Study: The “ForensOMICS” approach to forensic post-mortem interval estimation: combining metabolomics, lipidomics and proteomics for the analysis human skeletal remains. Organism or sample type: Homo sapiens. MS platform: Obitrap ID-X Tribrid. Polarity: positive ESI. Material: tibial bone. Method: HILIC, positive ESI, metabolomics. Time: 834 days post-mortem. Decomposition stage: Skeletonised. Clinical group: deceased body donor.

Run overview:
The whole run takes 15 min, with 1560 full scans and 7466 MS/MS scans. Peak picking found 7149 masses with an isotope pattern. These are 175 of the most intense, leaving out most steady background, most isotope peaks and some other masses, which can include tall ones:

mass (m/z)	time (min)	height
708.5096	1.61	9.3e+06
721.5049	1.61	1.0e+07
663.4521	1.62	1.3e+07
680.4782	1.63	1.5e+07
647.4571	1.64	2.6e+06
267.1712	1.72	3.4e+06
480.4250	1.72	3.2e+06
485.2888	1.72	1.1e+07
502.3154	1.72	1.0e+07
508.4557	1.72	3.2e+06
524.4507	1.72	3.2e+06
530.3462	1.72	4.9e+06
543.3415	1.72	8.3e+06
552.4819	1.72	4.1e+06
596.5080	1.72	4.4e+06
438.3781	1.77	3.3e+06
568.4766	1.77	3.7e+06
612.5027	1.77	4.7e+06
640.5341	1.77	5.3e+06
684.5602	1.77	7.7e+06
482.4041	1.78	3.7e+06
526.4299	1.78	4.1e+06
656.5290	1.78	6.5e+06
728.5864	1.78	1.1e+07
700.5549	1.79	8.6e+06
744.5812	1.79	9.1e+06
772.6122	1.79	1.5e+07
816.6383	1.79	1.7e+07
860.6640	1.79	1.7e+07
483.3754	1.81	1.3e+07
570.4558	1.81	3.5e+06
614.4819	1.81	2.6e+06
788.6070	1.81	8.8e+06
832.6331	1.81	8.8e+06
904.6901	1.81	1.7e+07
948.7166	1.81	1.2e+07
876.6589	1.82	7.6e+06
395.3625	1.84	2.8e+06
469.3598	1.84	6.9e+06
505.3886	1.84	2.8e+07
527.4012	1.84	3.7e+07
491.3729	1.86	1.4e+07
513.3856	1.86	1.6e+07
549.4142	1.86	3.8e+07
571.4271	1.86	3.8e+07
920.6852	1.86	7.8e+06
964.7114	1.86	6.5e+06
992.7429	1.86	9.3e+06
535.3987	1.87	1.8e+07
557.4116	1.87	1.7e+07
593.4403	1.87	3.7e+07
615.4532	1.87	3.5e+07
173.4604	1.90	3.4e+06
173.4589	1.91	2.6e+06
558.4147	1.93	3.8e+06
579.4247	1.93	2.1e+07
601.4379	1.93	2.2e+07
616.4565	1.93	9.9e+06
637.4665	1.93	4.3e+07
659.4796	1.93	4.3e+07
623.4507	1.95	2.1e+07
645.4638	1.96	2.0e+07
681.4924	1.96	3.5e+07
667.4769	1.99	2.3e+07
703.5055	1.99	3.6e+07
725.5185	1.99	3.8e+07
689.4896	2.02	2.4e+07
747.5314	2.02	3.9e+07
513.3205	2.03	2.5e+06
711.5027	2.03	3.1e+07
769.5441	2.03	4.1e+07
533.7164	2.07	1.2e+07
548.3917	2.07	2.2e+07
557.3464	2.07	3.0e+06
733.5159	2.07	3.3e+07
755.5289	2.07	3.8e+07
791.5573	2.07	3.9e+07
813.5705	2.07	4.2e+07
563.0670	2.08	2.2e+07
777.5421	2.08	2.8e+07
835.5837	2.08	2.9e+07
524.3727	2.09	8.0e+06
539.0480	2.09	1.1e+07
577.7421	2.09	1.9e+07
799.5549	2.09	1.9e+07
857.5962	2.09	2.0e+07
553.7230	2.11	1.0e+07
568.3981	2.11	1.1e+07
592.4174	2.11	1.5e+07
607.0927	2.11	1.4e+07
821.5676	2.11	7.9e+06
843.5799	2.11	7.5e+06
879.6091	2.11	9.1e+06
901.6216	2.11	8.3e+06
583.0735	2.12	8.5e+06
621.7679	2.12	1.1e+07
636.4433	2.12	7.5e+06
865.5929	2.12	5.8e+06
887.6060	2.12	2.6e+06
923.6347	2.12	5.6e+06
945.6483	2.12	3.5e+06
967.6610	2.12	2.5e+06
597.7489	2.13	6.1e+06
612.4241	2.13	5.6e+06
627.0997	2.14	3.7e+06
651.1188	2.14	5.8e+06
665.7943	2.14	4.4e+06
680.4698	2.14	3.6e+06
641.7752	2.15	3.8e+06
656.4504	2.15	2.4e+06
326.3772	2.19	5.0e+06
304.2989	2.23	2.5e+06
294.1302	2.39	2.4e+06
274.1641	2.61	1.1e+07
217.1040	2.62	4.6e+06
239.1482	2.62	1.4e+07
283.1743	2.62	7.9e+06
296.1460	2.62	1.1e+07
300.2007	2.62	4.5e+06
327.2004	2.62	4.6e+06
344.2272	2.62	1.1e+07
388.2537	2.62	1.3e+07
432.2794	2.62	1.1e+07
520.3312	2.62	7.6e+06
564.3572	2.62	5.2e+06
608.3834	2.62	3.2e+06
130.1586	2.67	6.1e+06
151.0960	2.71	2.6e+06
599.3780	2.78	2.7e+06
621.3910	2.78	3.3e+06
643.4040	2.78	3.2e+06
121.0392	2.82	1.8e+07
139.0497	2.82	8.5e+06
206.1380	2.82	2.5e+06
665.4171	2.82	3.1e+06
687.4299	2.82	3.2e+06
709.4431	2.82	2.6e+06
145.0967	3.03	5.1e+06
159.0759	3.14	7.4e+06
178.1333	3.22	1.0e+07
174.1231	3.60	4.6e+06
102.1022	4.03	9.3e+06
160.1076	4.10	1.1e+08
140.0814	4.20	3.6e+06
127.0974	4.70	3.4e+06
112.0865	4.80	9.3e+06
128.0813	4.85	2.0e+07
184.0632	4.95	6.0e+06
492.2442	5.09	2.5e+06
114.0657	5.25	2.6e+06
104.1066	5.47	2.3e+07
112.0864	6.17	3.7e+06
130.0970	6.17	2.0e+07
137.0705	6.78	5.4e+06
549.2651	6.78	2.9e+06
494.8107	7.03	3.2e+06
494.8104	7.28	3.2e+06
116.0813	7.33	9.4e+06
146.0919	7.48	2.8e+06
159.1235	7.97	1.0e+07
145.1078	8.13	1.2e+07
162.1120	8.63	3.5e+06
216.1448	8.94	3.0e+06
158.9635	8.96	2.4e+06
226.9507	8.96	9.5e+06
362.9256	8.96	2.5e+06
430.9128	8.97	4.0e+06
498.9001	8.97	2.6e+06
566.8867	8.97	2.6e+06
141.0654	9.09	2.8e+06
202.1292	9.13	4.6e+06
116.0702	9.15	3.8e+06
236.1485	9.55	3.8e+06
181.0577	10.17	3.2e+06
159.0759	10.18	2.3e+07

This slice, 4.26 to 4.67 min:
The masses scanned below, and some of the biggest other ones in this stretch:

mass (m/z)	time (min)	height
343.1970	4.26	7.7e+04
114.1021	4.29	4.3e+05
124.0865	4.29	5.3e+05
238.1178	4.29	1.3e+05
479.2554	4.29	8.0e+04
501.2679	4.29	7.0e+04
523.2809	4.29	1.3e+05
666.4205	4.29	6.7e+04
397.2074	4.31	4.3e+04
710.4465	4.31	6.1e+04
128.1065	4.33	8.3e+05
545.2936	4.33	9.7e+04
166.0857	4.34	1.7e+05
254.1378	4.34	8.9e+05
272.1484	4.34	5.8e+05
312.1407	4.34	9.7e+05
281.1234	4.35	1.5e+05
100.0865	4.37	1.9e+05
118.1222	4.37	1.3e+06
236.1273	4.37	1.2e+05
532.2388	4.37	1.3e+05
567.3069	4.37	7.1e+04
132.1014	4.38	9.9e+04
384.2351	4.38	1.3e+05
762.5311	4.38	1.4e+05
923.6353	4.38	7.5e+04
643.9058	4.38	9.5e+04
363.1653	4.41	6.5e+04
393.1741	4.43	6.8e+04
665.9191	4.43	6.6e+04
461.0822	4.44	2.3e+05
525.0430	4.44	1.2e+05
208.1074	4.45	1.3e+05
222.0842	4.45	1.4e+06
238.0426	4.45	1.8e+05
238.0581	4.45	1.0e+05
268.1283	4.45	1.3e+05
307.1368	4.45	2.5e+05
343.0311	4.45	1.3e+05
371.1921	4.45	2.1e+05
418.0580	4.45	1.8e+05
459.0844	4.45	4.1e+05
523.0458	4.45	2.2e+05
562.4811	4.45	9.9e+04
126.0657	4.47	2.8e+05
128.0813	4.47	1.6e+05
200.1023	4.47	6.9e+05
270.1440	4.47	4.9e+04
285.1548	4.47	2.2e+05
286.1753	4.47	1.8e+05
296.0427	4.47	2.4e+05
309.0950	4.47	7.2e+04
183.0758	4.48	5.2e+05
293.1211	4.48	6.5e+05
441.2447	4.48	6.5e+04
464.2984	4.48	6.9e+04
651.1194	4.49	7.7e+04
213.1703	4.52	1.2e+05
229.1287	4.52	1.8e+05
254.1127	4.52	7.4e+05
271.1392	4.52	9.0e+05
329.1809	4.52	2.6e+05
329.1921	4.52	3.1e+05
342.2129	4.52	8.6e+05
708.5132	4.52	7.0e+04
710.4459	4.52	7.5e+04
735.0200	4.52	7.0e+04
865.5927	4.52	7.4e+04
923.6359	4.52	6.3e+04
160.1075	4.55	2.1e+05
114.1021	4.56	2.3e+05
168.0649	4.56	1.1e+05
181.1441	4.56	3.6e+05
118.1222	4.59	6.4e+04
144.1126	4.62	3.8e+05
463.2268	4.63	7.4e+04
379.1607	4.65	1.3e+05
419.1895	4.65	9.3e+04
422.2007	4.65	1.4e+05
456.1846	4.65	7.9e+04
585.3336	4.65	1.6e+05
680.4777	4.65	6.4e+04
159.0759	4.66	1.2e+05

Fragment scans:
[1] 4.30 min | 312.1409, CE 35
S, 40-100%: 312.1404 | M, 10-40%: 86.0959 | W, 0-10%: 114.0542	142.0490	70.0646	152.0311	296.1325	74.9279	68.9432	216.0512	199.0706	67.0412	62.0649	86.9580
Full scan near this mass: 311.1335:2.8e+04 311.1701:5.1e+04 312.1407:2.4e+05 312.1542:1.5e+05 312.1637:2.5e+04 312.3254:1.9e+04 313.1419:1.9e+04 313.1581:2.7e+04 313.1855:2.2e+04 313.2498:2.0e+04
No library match. Tentative formulas, best first: C13H23NNaO6+ 0.23; C19H22NOS+ 0.15.

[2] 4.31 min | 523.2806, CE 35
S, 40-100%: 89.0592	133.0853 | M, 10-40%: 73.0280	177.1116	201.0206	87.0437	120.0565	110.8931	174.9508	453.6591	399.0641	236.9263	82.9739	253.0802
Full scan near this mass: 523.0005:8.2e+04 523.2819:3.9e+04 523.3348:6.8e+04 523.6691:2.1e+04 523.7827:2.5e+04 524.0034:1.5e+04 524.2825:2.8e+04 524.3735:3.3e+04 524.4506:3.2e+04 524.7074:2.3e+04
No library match. Formula: undetermined. The spectrum may be mixed.

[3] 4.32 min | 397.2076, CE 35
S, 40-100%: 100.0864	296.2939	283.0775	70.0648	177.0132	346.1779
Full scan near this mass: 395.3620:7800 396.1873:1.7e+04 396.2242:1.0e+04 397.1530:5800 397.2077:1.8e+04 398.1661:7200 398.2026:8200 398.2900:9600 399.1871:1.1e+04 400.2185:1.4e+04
C18H29N4O6+; most likely C18H28N4O6 as [M+H]+. No structure assigned. This scan alone may not settle the call.
Ranked candidates for C18H28N4O6 [M+H]+:
CC(C)C(NC(=O)C1CCCN1C=O)C(=O)NCC(=O)N1CCCC1C(=O)O (in silico) (0.16)
none of these (0.84)

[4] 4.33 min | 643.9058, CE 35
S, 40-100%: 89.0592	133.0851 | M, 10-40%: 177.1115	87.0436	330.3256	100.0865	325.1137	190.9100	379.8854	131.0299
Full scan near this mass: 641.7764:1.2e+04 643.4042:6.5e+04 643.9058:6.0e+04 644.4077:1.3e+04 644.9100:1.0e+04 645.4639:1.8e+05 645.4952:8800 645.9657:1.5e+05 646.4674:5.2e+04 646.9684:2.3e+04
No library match. Formula: undetermined. The spectrum may be mixed.

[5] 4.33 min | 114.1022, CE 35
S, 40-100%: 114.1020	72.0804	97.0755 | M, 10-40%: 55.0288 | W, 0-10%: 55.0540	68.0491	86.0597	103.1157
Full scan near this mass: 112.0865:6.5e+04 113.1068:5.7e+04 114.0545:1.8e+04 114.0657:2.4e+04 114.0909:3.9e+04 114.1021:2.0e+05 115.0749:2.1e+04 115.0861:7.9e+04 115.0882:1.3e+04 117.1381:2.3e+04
Assigned ions: 97.0755 C5H9N2+, 72.0804 C4H10N+. C5H12N3+; most likely C5H11N3 as [M+H]+. No structure assigned.
Ranked candidates for C5H11N3 [M+H]+:
2-but-3-enylguanidine, C=CCCN=C(N)N (0.05)
pyrrolidine-1-carboximidamide, N=C(N)N1CCCC1 (0.05)
4,5,6,7-tetrahydro-1H-1,3-diazepin-2-amine, NC1=NCCCCN1 (0.03)
none of these (0.87)

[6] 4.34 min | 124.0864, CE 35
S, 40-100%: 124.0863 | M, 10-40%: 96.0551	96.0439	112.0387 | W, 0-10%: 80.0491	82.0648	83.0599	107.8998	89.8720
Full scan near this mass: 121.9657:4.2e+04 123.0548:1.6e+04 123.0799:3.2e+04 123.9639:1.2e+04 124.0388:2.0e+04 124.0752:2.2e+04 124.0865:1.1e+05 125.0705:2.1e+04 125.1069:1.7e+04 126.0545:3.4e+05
Fragments: 96.0551 C4H6N3+, 82.0648 C5H8N+, 80.0491 C5H6N+. C6H10N3+; most likely C6H9N3 as [M+H]+. No structure assigned.
Ranked candidates for C6H9N3 [M+H]+:
5-cyclopropyl-1H-pyrazol-3-amine, Nc1cc(C2CC2)[nH]n1 (0.30)
5-prop-2-enyl-1H-imidazol-2-amine, C=CCc1cnc(N)[nH]1 (0.15)
none of these (0.55)

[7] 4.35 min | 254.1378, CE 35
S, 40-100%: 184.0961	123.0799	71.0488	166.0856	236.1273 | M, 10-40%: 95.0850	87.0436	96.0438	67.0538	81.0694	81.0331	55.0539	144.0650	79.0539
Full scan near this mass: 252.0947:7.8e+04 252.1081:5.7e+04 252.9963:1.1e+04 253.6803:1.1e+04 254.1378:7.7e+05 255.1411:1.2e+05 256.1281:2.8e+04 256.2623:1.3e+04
Peaks explained: 184.0961 C9H14NO3+, 123.0799 C8H11O+. The ion is C13H20NO4+.

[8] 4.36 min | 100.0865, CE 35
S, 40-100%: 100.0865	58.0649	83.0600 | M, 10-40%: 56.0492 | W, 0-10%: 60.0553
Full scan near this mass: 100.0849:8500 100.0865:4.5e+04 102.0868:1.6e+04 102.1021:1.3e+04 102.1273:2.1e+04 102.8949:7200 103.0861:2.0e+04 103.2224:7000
Assigned ions: 83.0600 C4H7N2+, 58.0649 C3H8N+. The ion is C4H10N3+.

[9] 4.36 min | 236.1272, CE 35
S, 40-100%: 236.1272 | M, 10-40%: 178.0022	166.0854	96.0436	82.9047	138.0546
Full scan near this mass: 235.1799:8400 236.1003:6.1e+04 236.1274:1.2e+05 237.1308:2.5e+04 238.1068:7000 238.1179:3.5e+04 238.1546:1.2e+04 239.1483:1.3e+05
Assigned product ions: 166.0854 C9H12NO2+, 138.0546 C7H8NO2+, 96.0436 C5H6NO+. Best ion formula, uncertain: C13H18NO3+.

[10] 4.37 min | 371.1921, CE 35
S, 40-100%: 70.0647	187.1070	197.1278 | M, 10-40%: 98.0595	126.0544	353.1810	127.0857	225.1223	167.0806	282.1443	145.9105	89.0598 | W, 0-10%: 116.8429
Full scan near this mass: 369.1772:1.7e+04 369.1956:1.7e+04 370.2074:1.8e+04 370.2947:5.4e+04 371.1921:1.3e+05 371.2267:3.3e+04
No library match. Tentative formulas, best first: C16H27N4O6+ 0.38. Losses from the precursor: H2O to 353.1810.

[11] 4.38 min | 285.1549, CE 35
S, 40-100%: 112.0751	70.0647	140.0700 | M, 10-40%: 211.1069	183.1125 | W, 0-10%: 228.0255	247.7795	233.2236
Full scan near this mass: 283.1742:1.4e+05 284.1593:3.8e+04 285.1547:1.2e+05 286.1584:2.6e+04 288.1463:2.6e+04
Fragment formulas: 211.1069 C10H15N2O3+, 140.0700 C7H10NO2+, 112.0751 C6H10NO+, 70.0647 C4H8N+. C12H21N4O4+; most likely C12H20N4O4 as [M+H]+. No structure assigned.
Ranked candidates for C12H20N4O4 [M+H]+:
CC(=O)N1CCCC1C(=O)NC(C)C(=O)NCC(N)=O (in silico) (0.23)
none of these (0.77)

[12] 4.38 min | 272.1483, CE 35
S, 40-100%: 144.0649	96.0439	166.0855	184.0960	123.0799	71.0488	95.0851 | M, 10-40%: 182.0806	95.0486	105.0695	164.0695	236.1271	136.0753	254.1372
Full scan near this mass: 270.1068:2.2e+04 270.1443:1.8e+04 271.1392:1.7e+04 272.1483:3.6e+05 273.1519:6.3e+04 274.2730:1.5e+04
Assigned ions: 166.0855 C9H12NO2+, 144.0649 C6H10NO3+, 96.0439 C5H6NO+. The ion is C13H22NO5+.

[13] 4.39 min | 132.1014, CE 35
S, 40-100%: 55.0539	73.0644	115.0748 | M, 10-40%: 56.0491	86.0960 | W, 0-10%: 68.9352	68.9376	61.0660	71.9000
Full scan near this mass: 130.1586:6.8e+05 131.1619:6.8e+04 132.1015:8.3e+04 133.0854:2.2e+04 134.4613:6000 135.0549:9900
Assigned ions: 115.0748 C6H11O2+, 73.0644 C4H9O+, 55.0539 C4H7+. Tentatively methyl 5-aminopentanoate, COC(=O)CCCCN or a related isomer (C6H13NO2, [M+H]+).

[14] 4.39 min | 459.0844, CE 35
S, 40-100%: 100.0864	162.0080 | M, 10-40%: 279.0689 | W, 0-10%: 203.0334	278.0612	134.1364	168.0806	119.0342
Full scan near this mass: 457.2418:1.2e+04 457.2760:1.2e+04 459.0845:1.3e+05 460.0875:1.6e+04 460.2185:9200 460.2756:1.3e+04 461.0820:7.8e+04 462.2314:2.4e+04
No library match. Formula: undetermined.

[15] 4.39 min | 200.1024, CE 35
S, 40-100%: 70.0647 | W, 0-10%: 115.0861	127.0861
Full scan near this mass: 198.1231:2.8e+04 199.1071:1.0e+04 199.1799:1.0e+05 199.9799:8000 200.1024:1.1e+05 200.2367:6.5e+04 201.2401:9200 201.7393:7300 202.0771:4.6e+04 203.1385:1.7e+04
C8H14N3O3+; most likely C8H13N3O3 as [M+H]+. No structure assigned.
Ranked candidates for C8H13N3O3 [M+H]+:
1-(2-formamidoacetyl)pyrrolidine-2-carboxamide, NC(=O)C1CCCN1C(=O)CNC=O (0.42)
none of these (0.58)

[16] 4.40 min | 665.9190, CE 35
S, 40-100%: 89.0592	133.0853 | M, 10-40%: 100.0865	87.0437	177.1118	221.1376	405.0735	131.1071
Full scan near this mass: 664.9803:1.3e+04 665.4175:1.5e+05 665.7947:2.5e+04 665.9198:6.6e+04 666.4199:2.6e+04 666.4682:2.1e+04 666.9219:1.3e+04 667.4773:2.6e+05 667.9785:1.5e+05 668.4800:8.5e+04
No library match. Formula: undetermined. The spectrum may be mixed.

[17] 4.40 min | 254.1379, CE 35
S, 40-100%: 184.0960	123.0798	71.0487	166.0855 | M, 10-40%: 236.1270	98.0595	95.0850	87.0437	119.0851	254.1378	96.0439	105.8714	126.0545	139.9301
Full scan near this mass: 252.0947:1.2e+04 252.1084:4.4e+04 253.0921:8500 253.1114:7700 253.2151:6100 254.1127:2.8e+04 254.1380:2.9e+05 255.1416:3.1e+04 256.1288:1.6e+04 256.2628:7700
Elutes with scan 12, which has this ion among its fragments, so it may be a piece broken off in the ion source. Without that clue: Fragments: 236.1270 C13H18NO3+, 184.0960 C9H14NO3+, 166.0855 C9H12NO2+, 123.0798 C8H11O+, 98.0595 C5H8NO+, 71.0487 C4H7O+. The ion is C13H20NO4+.

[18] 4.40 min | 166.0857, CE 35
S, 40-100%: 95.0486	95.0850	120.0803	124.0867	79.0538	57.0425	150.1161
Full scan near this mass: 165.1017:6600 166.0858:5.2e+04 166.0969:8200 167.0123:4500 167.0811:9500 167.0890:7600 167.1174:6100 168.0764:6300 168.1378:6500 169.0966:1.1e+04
Assigned product ions: 120.0803 C8H10N+, 95.0850 C7H11+, 95.0486 C6H7O+, 79.0538 C6H7+. The ion is C9H12NO2+.

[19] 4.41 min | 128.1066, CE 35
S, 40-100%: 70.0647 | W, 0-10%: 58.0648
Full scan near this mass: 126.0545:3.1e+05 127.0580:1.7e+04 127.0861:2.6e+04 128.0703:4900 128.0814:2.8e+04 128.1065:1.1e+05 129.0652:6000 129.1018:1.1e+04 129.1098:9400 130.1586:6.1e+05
Fragment formulas: 70.0647 C4H8N+, 58.0648 C3H8N+. C7H14NO+; most likely C7H13NO as [M+H]+. No structure assigned.

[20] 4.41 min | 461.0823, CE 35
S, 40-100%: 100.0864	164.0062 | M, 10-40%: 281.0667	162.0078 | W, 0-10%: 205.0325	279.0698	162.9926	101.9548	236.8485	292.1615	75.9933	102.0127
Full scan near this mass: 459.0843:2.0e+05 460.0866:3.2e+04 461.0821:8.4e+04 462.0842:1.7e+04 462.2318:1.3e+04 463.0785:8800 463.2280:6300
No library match. Tentative formulas, best first: C17H19N4NaO8P+ 0.33.

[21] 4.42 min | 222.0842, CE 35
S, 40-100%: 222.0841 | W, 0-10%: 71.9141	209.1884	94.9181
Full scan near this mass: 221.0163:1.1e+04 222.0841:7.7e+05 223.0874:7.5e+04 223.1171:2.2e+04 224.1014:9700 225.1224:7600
Comes out with scan 15, and together they fit one molecule, C8H13N3O3, as [M+H]+ there and [M+Na]+ here. So this ion is probably C8H13N3NaO3+.

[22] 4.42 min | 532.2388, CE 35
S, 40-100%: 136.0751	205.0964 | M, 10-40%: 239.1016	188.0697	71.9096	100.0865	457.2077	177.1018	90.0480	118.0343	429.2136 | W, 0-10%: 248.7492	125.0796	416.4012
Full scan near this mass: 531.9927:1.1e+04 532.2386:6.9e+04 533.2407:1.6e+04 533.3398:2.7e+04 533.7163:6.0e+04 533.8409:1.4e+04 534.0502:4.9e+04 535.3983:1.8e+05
Assigned product ions: 205.0964 C11H13N2O2+, 136.0751 C8H10NO+. C25H34N5O8+; most likely C25H33N5O8 as [M+H]+. No structure assigned. Likely class: Polypeptides.
Ranked candidates for C25H33N5O8 [M+H]+:
C=C(NC(=O)C(CC(C)C)NC(=O)C1CCC(=O)N1)C(=O)NC(Cc1ccc(O)cc1)C(=O)NCC(=O)O (in silico) (0.09)
C=C(NC(=O)C(NC(=O)C1CCC(=O)N1)C(C)CC)C(=O)NC(Cc1ccc(O)cc1)C(=O)NCC(=O)O (in silico) (0.08)
none of these (0.83)

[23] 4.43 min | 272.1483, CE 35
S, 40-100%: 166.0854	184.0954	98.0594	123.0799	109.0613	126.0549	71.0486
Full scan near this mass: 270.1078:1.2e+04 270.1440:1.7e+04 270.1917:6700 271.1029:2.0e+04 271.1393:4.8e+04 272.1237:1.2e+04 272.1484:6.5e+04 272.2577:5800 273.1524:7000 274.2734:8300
Fragments: 184.0954 C9H14NO3+, 166.0854 C9H12NO2+, 123.0799 C8H11O+, 98.0594 C5H8NO+. Best ion formula, uncertain: C13H22NO5+.

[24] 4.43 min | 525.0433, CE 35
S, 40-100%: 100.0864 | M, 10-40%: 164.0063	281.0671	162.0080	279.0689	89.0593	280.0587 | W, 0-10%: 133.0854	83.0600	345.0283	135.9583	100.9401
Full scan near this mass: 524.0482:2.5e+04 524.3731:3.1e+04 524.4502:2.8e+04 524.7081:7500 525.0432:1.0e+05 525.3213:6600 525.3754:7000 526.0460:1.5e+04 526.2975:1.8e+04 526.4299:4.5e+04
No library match. Formula: undetermined.

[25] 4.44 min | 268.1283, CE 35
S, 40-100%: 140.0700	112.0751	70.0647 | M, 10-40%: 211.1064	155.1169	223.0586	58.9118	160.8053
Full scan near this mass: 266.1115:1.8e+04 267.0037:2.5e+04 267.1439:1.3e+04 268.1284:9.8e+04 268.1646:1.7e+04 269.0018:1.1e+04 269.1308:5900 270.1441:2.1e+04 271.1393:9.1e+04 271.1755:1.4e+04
Fragments: 211.1064 C10H15N2O3+, 155.1169 C8H15N2O+, 140.0700 C7H10NO2+, 112.0751 C6H10NO+, 70.0647 C4H8N+. Best ion formula, uncertain: C12H18N3O4+.

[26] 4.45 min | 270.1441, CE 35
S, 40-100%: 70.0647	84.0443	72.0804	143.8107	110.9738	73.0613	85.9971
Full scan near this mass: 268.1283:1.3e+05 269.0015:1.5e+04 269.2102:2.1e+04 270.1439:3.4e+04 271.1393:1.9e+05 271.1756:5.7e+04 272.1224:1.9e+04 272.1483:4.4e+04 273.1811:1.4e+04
Best ion formula, uncertain: C12H20N3O4+. This scan alone may not settle the call.

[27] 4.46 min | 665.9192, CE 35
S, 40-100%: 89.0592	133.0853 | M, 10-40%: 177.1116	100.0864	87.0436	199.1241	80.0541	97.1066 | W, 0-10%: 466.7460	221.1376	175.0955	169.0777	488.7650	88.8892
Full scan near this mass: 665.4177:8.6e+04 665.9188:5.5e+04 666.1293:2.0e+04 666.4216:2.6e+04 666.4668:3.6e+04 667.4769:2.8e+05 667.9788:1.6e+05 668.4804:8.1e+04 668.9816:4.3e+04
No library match. Formula: undetermined. The spectrum may be mixed.

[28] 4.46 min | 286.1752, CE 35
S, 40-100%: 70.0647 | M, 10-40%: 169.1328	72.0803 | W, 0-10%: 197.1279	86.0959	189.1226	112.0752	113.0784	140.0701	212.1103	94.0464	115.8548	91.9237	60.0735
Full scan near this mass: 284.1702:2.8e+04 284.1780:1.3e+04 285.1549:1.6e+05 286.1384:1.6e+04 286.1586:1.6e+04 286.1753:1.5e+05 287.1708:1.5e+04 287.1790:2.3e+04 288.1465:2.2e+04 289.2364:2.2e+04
Peaks explained: 197.1279 C10H17N2O2+, 189.1226 C8H17N2O3+, 169.1328 C9H17N2O+, 86.0959 C5H12N+, 72.0803 C4H10N+, 70.0647 C4H8N+. Tentatively Pro-Val-Ala, CC(NC(=O)C(NC(=O)C1CCCN1)C(C)C)C(=O)O or a related isomer (C13H23N3O4, [M+H]+). Likely class: Carboxylic acids and derivatives.

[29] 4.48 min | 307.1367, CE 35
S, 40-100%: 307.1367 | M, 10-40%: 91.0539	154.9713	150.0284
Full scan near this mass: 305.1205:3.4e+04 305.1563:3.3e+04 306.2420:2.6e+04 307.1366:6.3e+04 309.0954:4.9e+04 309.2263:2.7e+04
Fragment formulas: 150.0284 C6H4N3O2+, 91.0539 C7H7+. Best ion formula, uncertain: C12H20N4NaO4+.

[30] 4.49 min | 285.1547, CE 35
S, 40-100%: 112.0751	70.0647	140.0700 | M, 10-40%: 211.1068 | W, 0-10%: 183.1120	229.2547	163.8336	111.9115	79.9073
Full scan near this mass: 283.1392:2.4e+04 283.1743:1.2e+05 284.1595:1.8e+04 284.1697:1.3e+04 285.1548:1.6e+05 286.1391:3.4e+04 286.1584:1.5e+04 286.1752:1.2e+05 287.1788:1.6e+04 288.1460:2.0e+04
Assigned product ions: 112.0751 C6H10NO+, 70.0647 C4H8N+. C12H21N4O4+; most likely C12H20N4O4 as [M+H]+. No structure assigned.
Ranked candidates for C12H20N4O4 [M+H]+:
CC(=O)N1CCCC1C(=O)NC(C)C(=O)NCC(N)=O (in silico) (0.23)
none of these (0.77)

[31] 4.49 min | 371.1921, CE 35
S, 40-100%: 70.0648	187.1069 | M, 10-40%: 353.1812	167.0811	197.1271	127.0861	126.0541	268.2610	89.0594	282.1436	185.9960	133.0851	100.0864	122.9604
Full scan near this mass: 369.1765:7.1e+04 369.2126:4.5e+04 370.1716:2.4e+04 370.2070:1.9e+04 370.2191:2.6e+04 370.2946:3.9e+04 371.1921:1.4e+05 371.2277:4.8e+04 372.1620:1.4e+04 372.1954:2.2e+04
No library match. Tentative formulas, best first: C16H27N4O6+ 0.48. Losses from the precursor: H2O to 353.1812.

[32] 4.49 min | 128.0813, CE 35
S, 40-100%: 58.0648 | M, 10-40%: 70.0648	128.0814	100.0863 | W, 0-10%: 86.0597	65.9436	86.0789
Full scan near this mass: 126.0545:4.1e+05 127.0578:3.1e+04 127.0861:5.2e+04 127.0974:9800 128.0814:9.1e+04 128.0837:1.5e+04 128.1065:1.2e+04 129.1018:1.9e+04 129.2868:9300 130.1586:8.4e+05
Assigned product ions: 100.0863 C4H10N3+, 70.0648 C4H8N+, 58.0648 C3H8N+. C5H10N3O+; most likely C5H9N3O as [M+H]+. No structure assigned.
Ranked candidates for C5H9N3O [M+H]+:
2-imino-1,5-dimethylimidazolidin-4-one, CC1C(=O)NC(=N)N1C (0.14)
none of these (0.86)

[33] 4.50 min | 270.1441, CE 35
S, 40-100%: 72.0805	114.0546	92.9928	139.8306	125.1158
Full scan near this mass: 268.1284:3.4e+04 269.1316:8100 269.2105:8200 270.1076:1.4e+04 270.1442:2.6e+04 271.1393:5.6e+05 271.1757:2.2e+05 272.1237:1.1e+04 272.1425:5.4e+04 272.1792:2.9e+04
Fragment formulas: 114.0546 C5H8NO2+, 72.0805 C4H10N+. Best ion formula, uncertain: C12H20N3O4+.

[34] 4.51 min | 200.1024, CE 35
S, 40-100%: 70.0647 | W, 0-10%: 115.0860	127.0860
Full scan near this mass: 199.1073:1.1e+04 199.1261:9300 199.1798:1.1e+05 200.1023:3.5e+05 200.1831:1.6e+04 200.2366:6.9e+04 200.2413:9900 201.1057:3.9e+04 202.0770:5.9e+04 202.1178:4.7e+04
Assigned product ions: 115.0860 C5H11N2O+, 70.0647 C4H8N+. C8H14N3O3+; most likely C8H13N3O3 as [M+H]+. No structure assigned.
Ranked candidates for C8H13N3O3 [M+H]+:
1-(2-formamidoacetyl)pyrrolidine-2-carboxamide, NC(=O)C1CCCN1C(=O)CNC=O (0.42)
none of these (0.58)

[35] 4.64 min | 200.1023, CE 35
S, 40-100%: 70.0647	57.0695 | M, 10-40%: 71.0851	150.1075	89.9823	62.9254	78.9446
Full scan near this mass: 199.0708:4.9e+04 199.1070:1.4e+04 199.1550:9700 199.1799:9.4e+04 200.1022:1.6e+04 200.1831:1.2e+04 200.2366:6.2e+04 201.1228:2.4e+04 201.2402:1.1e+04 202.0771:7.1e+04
C8H14N3O3+; most likely C8H13N3O3 as [M+H]+. No structure assigned. This scan alone may not settle the call. The spectrum may be mixed.
Ranked candidates for C8H13N3O3 [M+H]+:
1-(2-formamidoacetyl)pyrrolidine-2-carboxamide, NC(=O)C1CCCN1C(=O)CNC=O (0.38)
none of these (0.62)

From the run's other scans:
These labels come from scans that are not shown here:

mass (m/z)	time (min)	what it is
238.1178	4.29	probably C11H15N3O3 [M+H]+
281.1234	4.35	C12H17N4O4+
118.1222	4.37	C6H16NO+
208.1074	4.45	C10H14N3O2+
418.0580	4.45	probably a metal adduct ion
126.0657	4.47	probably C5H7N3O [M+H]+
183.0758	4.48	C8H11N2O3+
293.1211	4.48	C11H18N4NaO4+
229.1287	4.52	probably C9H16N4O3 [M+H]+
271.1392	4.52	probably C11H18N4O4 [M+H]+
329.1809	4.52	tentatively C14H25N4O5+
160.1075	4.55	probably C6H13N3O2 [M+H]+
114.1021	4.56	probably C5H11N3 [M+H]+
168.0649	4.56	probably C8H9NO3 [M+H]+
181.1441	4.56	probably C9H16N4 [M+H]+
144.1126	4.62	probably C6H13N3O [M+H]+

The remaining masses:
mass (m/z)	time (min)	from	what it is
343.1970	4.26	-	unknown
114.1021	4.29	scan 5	probably C5H11N3 [M+H]+
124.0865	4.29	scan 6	probably C6H9N3 [M+H]+
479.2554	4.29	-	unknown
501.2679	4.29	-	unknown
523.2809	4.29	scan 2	unknown
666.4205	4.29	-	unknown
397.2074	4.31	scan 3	probably C18H28N4O6 [M+H]+
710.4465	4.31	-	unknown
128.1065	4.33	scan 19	probably C7H13NO [M+H]+
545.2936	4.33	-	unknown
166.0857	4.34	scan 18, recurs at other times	C9H12NO2+ (perhaps background, or a peak's tail)
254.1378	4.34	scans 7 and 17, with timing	C13H20NO4+, probably an in-source fragment of the molecule that gives 272.1484 (C13H22NO5+)
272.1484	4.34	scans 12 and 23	C13H22NO5+
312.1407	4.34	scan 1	unknown
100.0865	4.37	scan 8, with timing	C4H10N3+, probably an in-source fragment of the molecule that gives 532.2388 (C25H33N5O8)
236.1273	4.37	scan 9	tentatively C13H18NO3+
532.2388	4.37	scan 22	probably C25H33N5O8 [M+H]+
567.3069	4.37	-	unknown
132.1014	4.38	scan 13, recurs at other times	tentatively methyl 5-aminopentanoate or an isomer, C6H13NO2 [M+H]+ (perhaps background, or a peak's tail)
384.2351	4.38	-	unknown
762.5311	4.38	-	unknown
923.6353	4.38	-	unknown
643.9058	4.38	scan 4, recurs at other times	unknown (perhaps background, or a peak's tail)
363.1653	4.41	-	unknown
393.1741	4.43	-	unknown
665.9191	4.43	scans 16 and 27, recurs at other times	unknown (perhaps background, or a peak's tail)
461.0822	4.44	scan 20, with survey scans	probably an isotope peak of 459.0844
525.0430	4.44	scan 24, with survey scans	probably an isotope peak of 523.0458
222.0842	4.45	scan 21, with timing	probably [M+Na]+ of the molecule that gives 200.1023 (C8H13N3O3)
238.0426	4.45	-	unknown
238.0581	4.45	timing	probably [M+K]+ of the molecule that gives 200.1023 (C8H13N3O3)
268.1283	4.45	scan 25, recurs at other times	tentatively C12H18N3O4+ (perhaps background, or a peak's tail)
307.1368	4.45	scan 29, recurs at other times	tentatively C12H20N4NaO4+ (perhaps background, or a peak's tail)
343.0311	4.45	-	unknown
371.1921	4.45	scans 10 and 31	unknown
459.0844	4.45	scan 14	unknown
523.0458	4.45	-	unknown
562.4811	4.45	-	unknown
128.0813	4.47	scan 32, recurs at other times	probably C5H9N3O [M+H]+ (perhaps background, or a peak's tail)
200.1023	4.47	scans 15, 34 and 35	probably C8H13N3O3 [M+H]+
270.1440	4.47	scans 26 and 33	tentatively C12H20N3O4+
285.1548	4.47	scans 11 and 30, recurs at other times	probably C12H20N4O4 [M+H]+ (perhaps background, or a peak's tail)
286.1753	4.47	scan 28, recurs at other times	tentatively Pro-Val-Ala or an isomer, C13H23N3O4 [M+H]+ (perhaps background, or a peak's tail)
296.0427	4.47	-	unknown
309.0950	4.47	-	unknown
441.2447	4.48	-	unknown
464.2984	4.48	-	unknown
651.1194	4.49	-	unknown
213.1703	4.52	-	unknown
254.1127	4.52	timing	probably [M+H-NH3]+ of the molecule that gives 271.1392 (C11H18N4O4)
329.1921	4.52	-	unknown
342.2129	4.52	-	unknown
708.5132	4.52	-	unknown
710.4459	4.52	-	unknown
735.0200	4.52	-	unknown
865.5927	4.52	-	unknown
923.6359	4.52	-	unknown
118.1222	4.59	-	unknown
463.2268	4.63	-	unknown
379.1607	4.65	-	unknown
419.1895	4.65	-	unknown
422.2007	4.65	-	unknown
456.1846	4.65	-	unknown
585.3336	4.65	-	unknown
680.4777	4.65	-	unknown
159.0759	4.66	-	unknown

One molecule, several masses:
- At 4.37 min, 2 masses probably come from one molecule, C25H33N5O8: 532.2388 [M+H]+ and 100.0865 fragment.
- At 4.47 min, 3 masses probably come from one molecule, C8H13N3O3: 200.1023 [M+H]+, 222.0842 [M+Na]+ and 238.0581 [M+K]+.
- At 4.52 min, 2 masses probably come from one molecule, C11H18N4O4: 271.1392 [M+H]+ and 254.1127 [M+H-NH3]+.